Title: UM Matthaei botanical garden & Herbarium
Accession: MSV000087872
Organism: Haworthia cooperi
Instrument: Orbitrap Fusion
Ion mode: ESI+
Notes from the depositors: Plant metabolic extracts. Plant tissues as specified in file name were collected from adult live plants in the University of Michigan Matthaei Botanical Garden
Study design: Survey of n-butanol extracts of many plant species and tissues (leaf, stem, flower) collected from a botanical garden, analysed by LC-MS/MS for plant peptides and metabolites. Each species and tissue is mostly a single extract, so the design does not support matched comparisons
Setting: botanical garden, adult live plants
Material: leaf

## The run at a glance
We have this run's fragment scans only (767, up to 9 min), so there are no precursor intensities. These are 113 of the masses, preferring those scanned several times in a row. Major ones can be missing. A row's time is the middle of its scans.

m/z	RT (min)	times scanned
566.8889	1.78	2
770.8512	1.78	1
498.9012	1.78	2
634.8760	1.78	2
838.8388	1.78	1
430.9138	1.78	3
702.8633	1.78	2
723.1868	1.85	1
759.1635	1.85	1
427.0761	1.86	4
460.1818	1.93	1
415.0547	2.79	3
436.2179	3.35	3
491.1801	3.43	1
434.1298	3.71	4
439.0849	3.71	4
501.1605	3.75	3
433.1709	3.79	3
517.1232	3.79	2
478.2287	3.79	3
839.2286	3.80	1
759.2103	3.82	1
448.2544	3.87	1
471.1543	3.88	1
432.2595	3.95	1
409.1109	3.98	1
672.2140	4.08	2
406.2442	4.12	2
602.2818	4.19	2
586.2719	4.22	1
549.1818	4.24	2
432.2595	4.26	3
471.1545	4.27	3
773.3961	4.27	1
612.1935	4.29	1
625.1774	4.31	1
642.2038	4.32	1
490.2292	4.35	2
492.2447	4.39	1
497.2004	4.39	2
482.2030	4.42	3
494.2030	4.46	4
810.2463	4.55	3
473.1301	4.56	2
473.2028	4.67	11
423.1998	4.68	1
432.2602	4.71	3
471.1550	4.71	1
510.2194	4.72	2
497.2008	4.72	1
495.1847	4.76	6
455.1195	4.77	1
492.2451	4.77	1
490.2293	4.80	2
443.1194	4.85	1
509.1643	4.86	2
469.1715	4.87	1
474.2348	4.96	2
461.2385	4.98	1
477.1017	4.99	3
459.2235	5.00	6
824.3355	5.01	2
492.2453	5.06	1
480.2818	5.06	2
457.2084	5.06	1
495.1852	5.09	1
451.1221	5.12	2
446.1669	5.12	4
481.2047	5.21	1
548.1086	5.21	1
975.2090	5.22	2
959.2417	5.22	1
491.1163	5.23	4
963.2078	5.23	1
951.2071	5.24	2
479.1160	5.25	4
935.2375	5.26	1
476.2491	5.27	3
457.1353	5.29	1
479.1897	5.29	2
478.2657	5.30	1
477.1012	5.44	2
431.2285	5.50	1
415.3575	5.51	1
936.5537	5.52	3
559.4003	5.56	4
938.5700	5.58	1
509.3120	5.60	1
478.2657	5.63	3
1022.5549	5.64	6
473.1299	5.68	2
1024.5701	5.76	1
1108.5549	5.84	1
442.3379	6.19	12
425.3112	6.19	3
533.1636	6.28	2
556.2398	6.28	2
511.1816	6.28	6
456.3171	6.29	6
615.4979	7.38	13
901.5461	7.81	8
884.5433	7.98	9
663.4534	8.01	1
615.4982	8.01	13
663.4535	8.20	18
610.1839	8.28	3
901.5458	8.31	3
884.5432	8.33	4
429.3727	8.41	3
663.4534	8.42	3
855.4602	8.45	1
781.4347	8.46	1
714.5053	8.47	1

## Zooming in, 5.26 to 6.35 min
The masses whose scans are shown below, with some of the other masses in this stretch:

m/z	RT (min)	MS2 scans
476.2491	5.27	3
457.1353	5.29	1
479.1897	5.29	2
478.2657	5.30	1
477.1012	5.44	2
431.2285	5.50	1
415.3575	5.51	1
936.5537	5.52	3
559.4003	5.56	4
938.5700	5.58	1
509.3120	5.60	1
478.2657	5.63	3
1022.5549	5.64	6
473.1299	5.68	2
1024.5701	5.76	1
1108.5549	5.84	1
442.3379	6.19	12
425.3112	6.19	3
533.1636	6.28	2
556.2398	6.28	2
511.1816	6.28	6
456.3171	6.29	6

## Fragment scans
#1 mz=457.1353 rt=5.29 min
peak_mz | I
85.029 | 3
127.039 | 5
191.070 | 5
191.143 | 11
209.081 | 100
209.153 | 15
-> Tentative composition C20H25O12+.
Peak formulas, by exact mass:
  127.039: C6H7O3+
  191.070: C11H11O3+
  191.143: C13H19O+
  209.081: C11H13O4+
  209.153: C13H21O2+

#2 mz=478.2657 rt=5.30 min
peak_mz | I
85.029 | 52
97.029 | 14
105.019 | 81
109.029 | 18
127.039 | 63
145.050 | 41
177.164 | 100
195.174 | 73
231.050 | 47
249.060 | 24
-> C22H40NO10+; most likely C22H36O10 as [M+NH4]+. No structure assigned.
Peak formulas, by exact mass:
  85.029: C4H5O2+
  97.029: C5H5O2+
  105.019: C3H5O4+
  109.029: C6H5O2+
  127.039: C6H7O3+
  145.050: C6H9O4+
  177.164: C13H21+
  195.174: C13H23O+
  231.050: C9H11O7+
  249.060: C9H13O8+

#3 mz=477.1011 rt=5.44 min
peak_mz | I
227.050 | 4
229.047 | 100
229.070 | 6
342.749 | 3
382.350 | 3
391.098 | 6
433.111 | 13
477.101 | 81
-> Tentative composition C20H22NaO12+.
Peak formulas, by exact mass:
  229.047: C11H10NaO4+
  229.070: C8H14NaO6+
  433.111: C19H22NaO10+ (CO2 lost)
  477.101: C20H22NaO12+ (precursor)

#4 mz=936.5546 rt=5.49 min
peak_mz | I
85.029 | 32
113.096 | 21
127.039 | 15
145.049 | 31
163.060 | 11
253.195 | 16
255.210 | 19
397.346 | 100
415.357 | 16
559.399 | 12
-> C46H82NO18+; most likely C46H78O18 as [M+NH4]+. No structure assigned. Class: Steroids and steroid derivatives.
Peak formulas, by exact mass:
  85.029: C4H5O2+
  113.096: C7H13O+
  127.039: C6H7O3+
  145.049: C6H9O4+
  163.060: C6H11O5+
  253.195: C19H25+
  255.210: C19H27+
  397.346: C28H45O+
  415.357: C28H47O2+
  559.399: C34H55O6+

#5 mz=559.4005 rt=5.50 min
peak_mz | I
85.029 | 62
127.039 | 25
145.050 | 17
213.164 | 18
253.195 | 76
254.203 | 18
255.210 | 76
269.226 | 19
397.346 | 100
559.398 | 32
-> Ion formula C34H55O6+; adduct and structure open. Class: Steroids and steroid derivatives.
Peak formulas, by exact mass:
  85.029: C4H5O2+
  127.039: C6H7O3+
  145.050: C6H9O4+
  213.164: C16H21+
  253.195: C19H25+
  254.203: C19H26+•
  255.210: C19H27+
  269.226: C20H29+
  397.346: C28H45O+
  559.398: C34H55O6+ (precursor)

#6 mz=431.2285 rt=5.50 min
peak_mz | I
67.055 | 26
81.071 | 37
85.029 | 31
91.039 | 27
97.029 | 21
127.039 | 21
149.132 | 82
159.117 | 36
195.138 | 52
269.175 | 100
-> Ion formula C21H35O9+; adduct and structure open.
Peak formulas, by exact mass:
  67.055: C5H7+
  81.071: C6H9+
  85.029: C4H5O2+
  91.039: C3H7O3+
  97.029: C5H5O2+
  127.039: C6H7O3+
  149.132: C11H17+
  159.117: C12H15+
  195.138: C12H19O2+
  269.175: C15H25O4+

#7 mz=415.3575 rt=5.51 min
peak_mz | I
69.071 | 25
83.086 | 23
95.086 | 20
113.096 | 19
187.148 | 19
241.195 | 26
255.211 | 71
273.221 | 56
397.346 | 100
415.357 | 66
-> Ion formula C28H47O2+; adduct and structure open. Class: Steroids and steroid derivatives.
Peak formulas, by exact mass:
  69.071: C5H9+
  83.086: C6H11+
  95.086: C7H11+
  113.096: C7H13O+
  187.148: C14H19+
  241.195: C18H25+
  255.211: C19H27+
  273.221: C19H29O+
  397.346: C28H45O+ (H2O lost)
  415.357: C28H47O2+ (precursor)

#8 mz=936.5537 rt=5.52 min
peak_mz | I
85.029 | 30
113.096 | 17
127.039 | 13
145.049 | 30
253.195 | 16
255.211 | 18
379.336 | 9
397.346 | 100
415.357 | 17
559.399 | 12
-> C46H82NO18+; most likely C46H78O18 as [M+NH4]+. No structure assigned. Class: Steroids and steroid derivatives.
Peak formulas, by exact mass:
  85.029: C4H5O2+
  113.096: C7H13O+
  127.039: C6H7O3+
  145.049: C6H9O4+
  253.195: C19H25+
  255.211: C19H27+
  379.336: C28H43+
  397.346: C28H45O+
  415.357: C28H47O2+
  559.399: C34H55O6+

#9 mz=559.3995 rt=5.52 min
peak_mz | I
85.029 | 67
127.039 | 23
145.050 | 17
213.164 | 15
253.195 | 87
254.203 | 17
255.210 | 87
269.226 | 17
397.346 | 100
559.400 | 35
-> Ion formula C34H55O6+; adduct and structure open.
Peak formulas, by exact mass:
  85.029: C4H5O2+
  127.039: C6H7O3+
  145.050: C6H9O4+
  213.164: C16H21+
  253.195: C19H25+
  254.203: C19H26+•
  255.210: C19H27+
  269.226: C20H29+
  397.346: C28H45O+
  559.400: C34H55O6+ (precursor)

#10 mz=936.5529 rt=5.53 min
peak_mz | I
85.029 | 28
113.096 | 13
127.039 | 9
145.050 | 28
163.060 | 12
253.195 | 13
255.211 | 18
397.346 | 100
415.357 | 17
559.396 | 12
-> C46H82NO18+; most likely C46H78O18 as [M+NH4]+. No structure assigned. Class: Steroids and steroid derivatives.
Peak formulas, by exact mass:
  85.029: C4H5O2+
  113.096: C7H13O+
  127.039: C6H7O3+
  145.050: C6H9O4+
  163.060: C6H11O5+
  253.195: C19H25+
  255.211: C19H27+
  397.346: C28H45O+
  415.357: C28H47O2+

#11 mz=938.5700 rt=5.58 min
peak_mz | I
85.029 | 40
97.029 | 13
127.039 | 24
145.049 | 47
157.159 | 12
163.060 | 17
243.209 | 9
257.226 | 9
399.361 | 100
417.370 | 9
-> Low-mass fragments fit 157.159 C10H21O+, 127.039 C6H7O3+, 97.029 C5H5O2+, 85.029 C4H5O2+.

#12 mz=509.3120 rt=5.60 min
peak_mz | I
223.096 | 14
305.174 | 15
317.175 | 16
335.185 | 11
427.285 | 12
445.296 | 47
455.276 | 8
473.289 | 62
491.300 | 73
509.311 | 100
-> Tentative composition C28H45O8+. This scan alone may not settle the call.
Peak formulas, by exact mass:
  223.096: C12H15O4+
  305.174: C18H25O4+
  317.175: C19H25O4+
  335.185: C19H27O5+
  427.285: C27H39O4+
  445.296: C27H41O5+ (CH2O2 + H2O lost)
  473.289: C28H41O6+ (2 H2O lost)
  491.300: C28H43O7+ (H2O lost)
  509.311: C28H45O8+ (precursor)

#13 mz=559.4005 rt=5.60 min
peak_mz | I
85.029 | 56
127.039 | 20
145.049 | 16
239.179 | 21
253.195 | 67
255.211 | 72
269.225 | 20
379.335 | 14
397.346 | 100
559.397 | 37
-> Ion formula C34H55O6+; adduct and structure open. Class: Steroids and steroid derivatives.
Peak formulas, by exact mass:
  85.029: C4H5O2+
  127.039: C6H7O3+
  145.049: C6H9O4+
  239.179: C18H23+
  253.195: C19H25+
  255.211: C19H27+
  379.335: C28H43+
  397.346: C28H45O+
  559.397: C34H55O6+ (precursor)

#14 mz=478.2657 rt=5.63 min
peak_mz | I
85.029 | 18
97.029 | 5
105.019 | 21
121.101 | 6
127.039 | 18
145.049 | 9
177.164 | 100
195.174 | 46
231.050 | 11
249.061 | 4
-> C22H40NO10+; most likely C22H36O10 as [M+NH4]+. No structure assigned.
Peak formulas, by exact mass:
  85.029: C4H5O2+
  97.029: C5H5O2+
  105.019: C3H5O4+
  121.101: C9H13+
  127.039: C6H7O3+
  145.049: C6H9O4+
  177.164: C13H21+
  195.174: C13H23O+
  231.050: C9H11O7+
  249.061: C9H13O8+

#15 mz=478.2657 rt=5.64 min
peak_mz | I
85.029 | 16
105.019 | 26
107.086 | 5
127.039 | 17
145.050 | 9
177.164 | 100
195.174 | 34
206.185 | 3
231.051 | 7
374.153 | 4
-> C22H40NO10+; most likely C22H36O10 as [M+NH4]+. No structure assigned.
Peak formulas, by exact mass:
  85.029: C4H5O2+
  105.019: C3H5O4+
  107.086: C8H11+
  127.039: C6H7O3+
  145.050: C6H9O4+
  177.164: C13H21+
  195.174: C13H23O+
  231.051: C9H11O7+

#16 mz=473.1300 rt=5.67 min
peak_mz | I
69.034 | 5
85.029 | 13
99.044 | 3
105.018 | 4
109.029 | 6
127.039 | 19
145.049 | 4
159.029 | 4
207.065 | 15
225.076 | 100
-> Tentative composition C20H25O13+. This scan alone may not settle the call.
Peak formulas, by exact mass:
  69.034: C4H5O+
  85.029: C4H5O2+
  109.029: C6H5O2+
  127.039: C6H7O3+
  145.049: C6H9O4+
  159.029: C6H7O5+
  207.065: C11H11O4+
  225.076: C11H13O5+

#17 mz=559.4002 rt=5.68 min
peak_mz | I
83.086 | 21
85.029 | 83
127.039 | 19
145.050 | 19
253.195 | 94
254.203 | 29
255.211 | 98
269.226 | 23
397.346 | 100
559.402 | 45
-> Ion formula C34H55O6+; adduct and structure open. Class: Steroids and steroid derivatives.
Peak formulas, by exact mass:
  83.086: C6H11+
  85.029: C4H5O2+
  127.039: C6H7O3+
  145.050: C6H9O4+
  253.195: C19H25+
  254.203: C19H26+•
  255.211: C19H27+
  269.226: C20H29+
  397.346: C28H45O+
  559.402: C34H55O6+ (precursor)

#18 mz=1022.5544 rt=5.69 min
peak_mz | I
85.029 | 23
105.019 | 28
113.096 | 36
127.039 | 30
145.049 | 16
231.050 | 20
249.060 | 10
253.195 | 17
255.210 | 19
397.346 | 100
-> C49H84NO21+; most likely C49H80O21 as [M+NH4]+. No structure assigned. Class: Steroids and steroid derivatives.
Peak formulas, by exact mass:
  85.029: C4H5O2+
  105.019: C3H5O4+
  113.096: C7H13O+
  127.039: C6H7O3+
  145.049: C6H9O4+
  231.050: C9H11O7+
  249.060: C9H13O8+
  253.195: C19H25+
  255.210: C19H27+
  397.346: C28H45O+

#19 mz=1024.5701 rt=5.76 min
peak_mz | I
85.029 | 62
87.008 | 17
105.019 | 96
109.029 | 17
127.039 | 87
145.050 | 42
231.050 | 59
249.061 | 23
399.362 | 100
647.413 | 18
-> C49H86NO21+; most likely C49H82O21 as [M+NH4]+. No structure assigned.
Peak formulas, by exact mass:
  85.029: C4H5O2+
  87.008: C3H3O3+
  105.019: C3H5O4+
  109.029: C6H5O2+
  127.039: C6H7O3+
  145.050: C6H9O4+
  231.050: C9H11O7+
  249.061: C9H13O8+
  399.362: C28H47O+
  647.413: C37H59O9+

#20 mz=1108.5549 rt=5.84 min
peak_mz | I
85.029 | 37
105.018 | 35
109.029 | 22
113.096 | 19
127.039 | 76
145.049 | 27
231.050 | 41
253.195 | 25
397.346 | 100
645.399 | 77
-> C52H86NO24+; most likely C52H82O24 as [M+NH4]+. No structure assigned.
Peak formulas, by exact mass:
  85.029: C4H5O2+
  105.018: C3H5O4+
  109.029: C6H5O2+
  113.096: C7H13O+
  127.039: C6H7O3+
  145.049: C6H9O4+
  231.050: C9H11O7+
  253.195: C19H25+
  397.346: C28H45O+
  645.399: C37H57O9+

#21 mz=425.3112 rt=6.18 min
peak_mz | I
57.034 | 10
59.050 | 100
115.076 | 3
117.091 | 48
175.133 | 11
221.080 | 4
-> Level 2: PPG (7) | C21H44O8 | [M+H]+ | CC(O)COC(C)COC(C)COC(C)COC(C)COC(C)COC(C)CO. (Organic oxygen compounds / Organooxygen compounds).
Peak formulas, by exact mass:
  57.034: C3H5O+
  59.050: C3H7O+
  115.076: C6H11O2+
  117.091: C6H13O2+
  175.133: C9H19O3+

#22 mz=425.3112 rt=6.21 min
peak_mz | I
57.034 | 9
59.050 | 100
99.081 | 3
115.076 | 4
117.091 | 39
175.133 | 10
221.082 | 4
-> Level 2: PPG (7) | C21H44O8 | [M+H]+ | CC(O)COC(C)COC(C)COC(C)COC(C)COC(C)COC(C)CO.
Peak formulas, by exact mass:
  57.034: C3H5O+
  59.050: C3H7O+
  115.076: C6H11O2+
  117.091: C6H13O2+
  175.133: C9H19O3+

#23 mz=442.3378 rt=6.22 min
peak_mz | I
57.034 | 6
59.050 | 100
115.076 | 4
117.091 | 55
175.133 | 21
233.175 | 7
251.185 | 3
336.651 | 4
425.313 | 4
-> Elutes with scan 21, and the two masses fit one molecule, C21H44O8, as [M+H]+ there and [M+NH4]+ here. [M+NH4]+ of C21H44O8, probably PPG (7), CC(O)COC(C)COC(C)COC(C)COC(C)COC(C)COC(C)CO. Class: Organooxygen compounds.
Candidates for C21H44O8 [M+NH4]+, with the chance of each:
  PPG (7), CC(O)COC(C)COC(C)COC(C)COC(C)COC(C)COC(C)CO: 0.86
  CC(O)COCC(C)OCC(C)OCC(C)OCC(C)OCC(C)OCC(C)O: 0.03
  none of these: 0.11
Peak formulas, by exact mass:
  57.034: C3H5O+
  59.050: C3H7O+
  117.091: C6H13O2+
  175.133: C9H19O3+
  233.175: C12H25O4+

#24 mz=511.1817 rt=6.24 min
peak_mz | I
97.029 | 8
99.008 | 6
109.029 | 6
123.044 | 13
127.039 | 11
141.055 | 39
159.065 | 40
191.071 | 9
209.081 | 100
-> Tentative composition C24H31O12+.
Peak formulas, by exact mass:
  97.029: C5H5O2+
  99.008: C4H3O3+
  109.029: C6H5O2+
  123.044: C7H7O2+
  127.039: C6H7O3+
  141.055: C7H9O3+
  159.065: C7H11O4+
  191.071: C11H11O3+
  209.081: C11H13O4+

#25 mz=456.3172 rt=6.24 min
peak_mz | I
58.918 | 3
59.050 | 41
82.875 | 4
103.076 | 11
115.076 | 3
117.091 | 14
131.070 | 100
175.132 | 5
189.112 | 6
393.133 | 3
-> C21H46NO9+; most likely C21H42O9 as [M+NH4]+. No structure assigned. Class: Organooxygen compounds.
Candidates for C21H42O9 [M+NH4]+, with the chance of each:
  CC(O)COC(C)COC(C)COC(C)COC(C)COC(C)COC(C)C(=O)O (in silico): 0.15
  CC(O)COC(C)COC(C)COC(C)COC(C)COC(C)COCCC(=O)O: 0.05
  none of these: 0.80
Peak formulas, by exact mass:
  59.050: C3H7O+
  103.076: C5H11O2+
  117.091: C6H13O2+
  131.070: C6H11O3+
  175.132: C9H19O3+
  189.112: C9H17O4+

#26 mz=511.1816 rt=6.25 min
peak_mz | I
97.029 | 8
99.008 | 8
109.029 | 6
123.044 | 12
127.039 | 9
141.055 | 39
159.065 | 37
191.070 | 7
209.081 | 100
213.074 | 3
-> Tentative composition C24H31O12+.
Peak formulas, by exact mass:
  97.029: C5H5O2+
  99.008: C4H3O3+
  109.029: C6H5O2+
  123.044: C7H7O2+
  127.039: C6H7O3+
  141.055: C7H9O3+
  159.065: C7H11O4+
  191.070: C11H11O3+
  209.081: C11H13O4+

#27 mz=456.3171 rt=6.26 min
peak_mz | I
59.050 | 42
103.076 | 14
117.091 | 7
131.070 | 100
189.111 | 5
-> C21H46NO9+; most likely C21H42O9 as [M+NH4]+. No structure assigned. Class: Organooxygen compounds.
Candidates for C21H42O9 [M+NH4]+, with the chance of each:
  CC(O)COC(C)COC(C)COC(C)COC(C)COC(C)COC(C)C(=O)O (in silico): 0.15
  CC(O)COC(C)COC(C)COC(C)COC(C)COC(C)COCCC(=O)O: 0.05
  none of these: 0.80
Peak formulas, by exact mass:
  59.050: C3H7O+
  103.076: C5H11O2+
  117.091: C6H13O2+
  131.070: C6H11O3+

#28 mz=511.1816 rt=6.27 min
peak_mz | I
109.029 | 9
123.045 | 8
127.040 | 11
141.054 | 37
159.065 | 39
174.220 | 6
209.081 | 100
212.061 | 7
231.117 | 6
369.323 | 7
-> Tentative composition C24H31O12+.
Peak formulas, by exact mass:
  109.029: C6H5O2+
  123.045: C7H7O2+
  127.040: C6H7O3+
  141.054: C7H9O3+
  159.065: C7H11O4+
  209.081: C11H13O4+
  231.117: C18H15+

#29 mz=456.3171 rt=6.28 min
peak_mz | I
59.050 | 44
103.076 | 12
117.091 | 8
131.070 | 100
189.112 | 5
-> C21H46NO9+; most likely C21H42O9 as [M+NH4]+. No structure assigned. Class: Organooxygen compounds.
Candidates for C21H42O9 [M+NH4]+, with the chance of each:
  CC(O)COC(C)COC(C)COC(C)COC(C)COC(C)COC(C)C(=O)O (in silico): 0.15
  CC(O)COC(C)COC(C)COC(C)COC(C)COC(C)COCCC(=O)O: 0.05
  none of these: 0.80
Peak formulas, by exact mass:
  59.050: C3H7O+
  103.076: C5H11O2+
  117.091: C6H13O2+
  131.070: C6H11O3+
  189.112: C9H17O4+

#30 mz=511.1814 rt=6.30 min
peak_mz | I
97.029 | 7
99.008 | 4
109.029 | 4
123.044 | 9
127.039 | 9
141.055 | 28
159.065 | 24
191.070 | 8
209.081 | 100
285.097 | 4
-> Tentative composition C24H31O12+.
Peak formulas, by exact mass:
  97.029: C5H5O2+
  99.008: C4H3O3+
  109.029: C6H5O2+
  123.044: C7H7O2+
  127.039: C6H7O3+
  141.055: C7H9O3+
  159.065: C7H11O4+
  191.070: C11H11O3+
  209.081: C11H13O4+

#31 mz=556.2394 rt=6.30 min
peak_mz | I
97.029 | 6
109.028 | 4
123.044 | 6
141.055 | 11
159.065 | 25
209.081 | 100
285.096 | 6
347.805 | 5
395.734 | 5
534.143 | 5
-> Tentative formulas, best first: C26H38NO12+ 0.73. If right, neutral C26H34O12, [M+NH4]+. Under C26H38NO12+: assigned ions: 285.096 C13H17O7+, 209.081 C11H13O4+, 159.065 C7H11O4+, 141.055 C7H9O3+, 123.044 C7H7O2+, 109.028 C6H5O2+, 97.029 C5H5O2+.

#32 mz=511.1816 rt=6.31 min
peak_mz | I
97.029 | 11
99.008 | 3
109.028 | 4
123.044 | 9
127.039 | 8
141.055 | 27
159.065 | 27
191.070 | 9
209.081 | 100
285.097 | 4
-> Tentative composition C24H31O12+.
Peak formulas, by exact mass:
  97.029: C5H5O2+
  109.028: C6H5O2+
  123.044: C7H7O2+
  127.039: C6H7O3+
  141.055: C7H9O3+
  159.065: C7H11O4+
  191.070: C11H11O3+
  209.081: C11H13O4+

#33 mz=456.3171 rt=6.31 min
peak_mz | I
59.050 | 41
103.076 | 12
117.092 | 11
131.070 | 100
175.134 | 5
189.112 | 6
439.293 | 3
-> C21H46NO9+; most likely C21H42O9 as [M+NH4]+. No structure assigned.
Candidates for C21H42O9 [M+NH4]+, with the chance of each:
  CC(O)COC(C)COC(C)COC(C)COC(C)COC(C)COC(C)C(=O)O (in silico): 0.15
  CC(O)COC(C)COC(C)COC(C)COC(C)COC(C)COCCC(=O)O: 0.05
  none of these: 0.80
Peak formulas, by exact mass:
  59.050: C3H7O+
  103.076: C5H11O2+
  117.092: C6H13O2+
  131.070: C6H11O3+
  175.134: C9H19O3+
  189.112: C9H17O4+

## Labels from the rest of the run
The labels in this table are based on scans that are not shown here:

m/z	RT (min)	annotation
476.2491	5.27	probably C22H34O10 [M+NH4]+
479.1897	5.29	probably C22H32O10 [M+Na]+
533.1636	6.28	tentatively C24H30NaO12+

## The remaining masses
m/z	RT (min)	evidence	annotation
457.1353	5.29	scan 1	tentatively C20H25O12+
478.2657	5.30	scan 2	probably C22H36O10 [M+NH4]+
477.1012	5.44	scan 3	tentatively C20H22NaO12+
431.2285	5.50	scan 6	C21H35O9+
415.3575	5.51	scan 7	C28H47O2+
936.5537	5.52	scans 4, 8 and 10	probably C46H78O18 [M+NH4]+
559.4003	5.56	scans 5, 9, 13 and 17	C34H55O6+
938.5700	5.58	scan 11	unknown
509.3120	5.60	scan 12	tentatively C28H45O8+
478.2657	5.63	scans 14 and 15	probably C22H36O10 [M+NH4]+
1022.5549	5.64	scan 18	probably C49H80O21 [M+NH4]+
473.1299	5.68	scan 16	tentatively C20H25O13+
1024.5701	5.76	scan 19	probably C49H82O21 [M+NH4]+
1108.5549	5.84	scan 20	probably C52H82O24 [M+NH4]+
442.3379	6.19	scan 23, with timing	probably [M+NH4]+ of the molecule that gives 425.3112 (putatively PPG (7)), usually a lab contaminant
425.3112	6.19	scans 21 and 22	putatively PPG (7), C21H44O8 [M+H]+, usually a lab contaminant
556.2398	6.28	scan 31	unknown
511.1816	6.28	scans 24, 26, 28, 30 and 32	tentatively C24H31O12+
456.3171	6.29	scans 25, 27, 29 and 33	probably C21H42O9 [M+NH4]+

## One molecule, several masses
- At 6.19 min, 2 masses probably come from one molecule, putatively PPG (7) (C21H44O8), usually a lab contaminant: 425.3112 [M+H]+ and 442.3379 [M+NH4]+.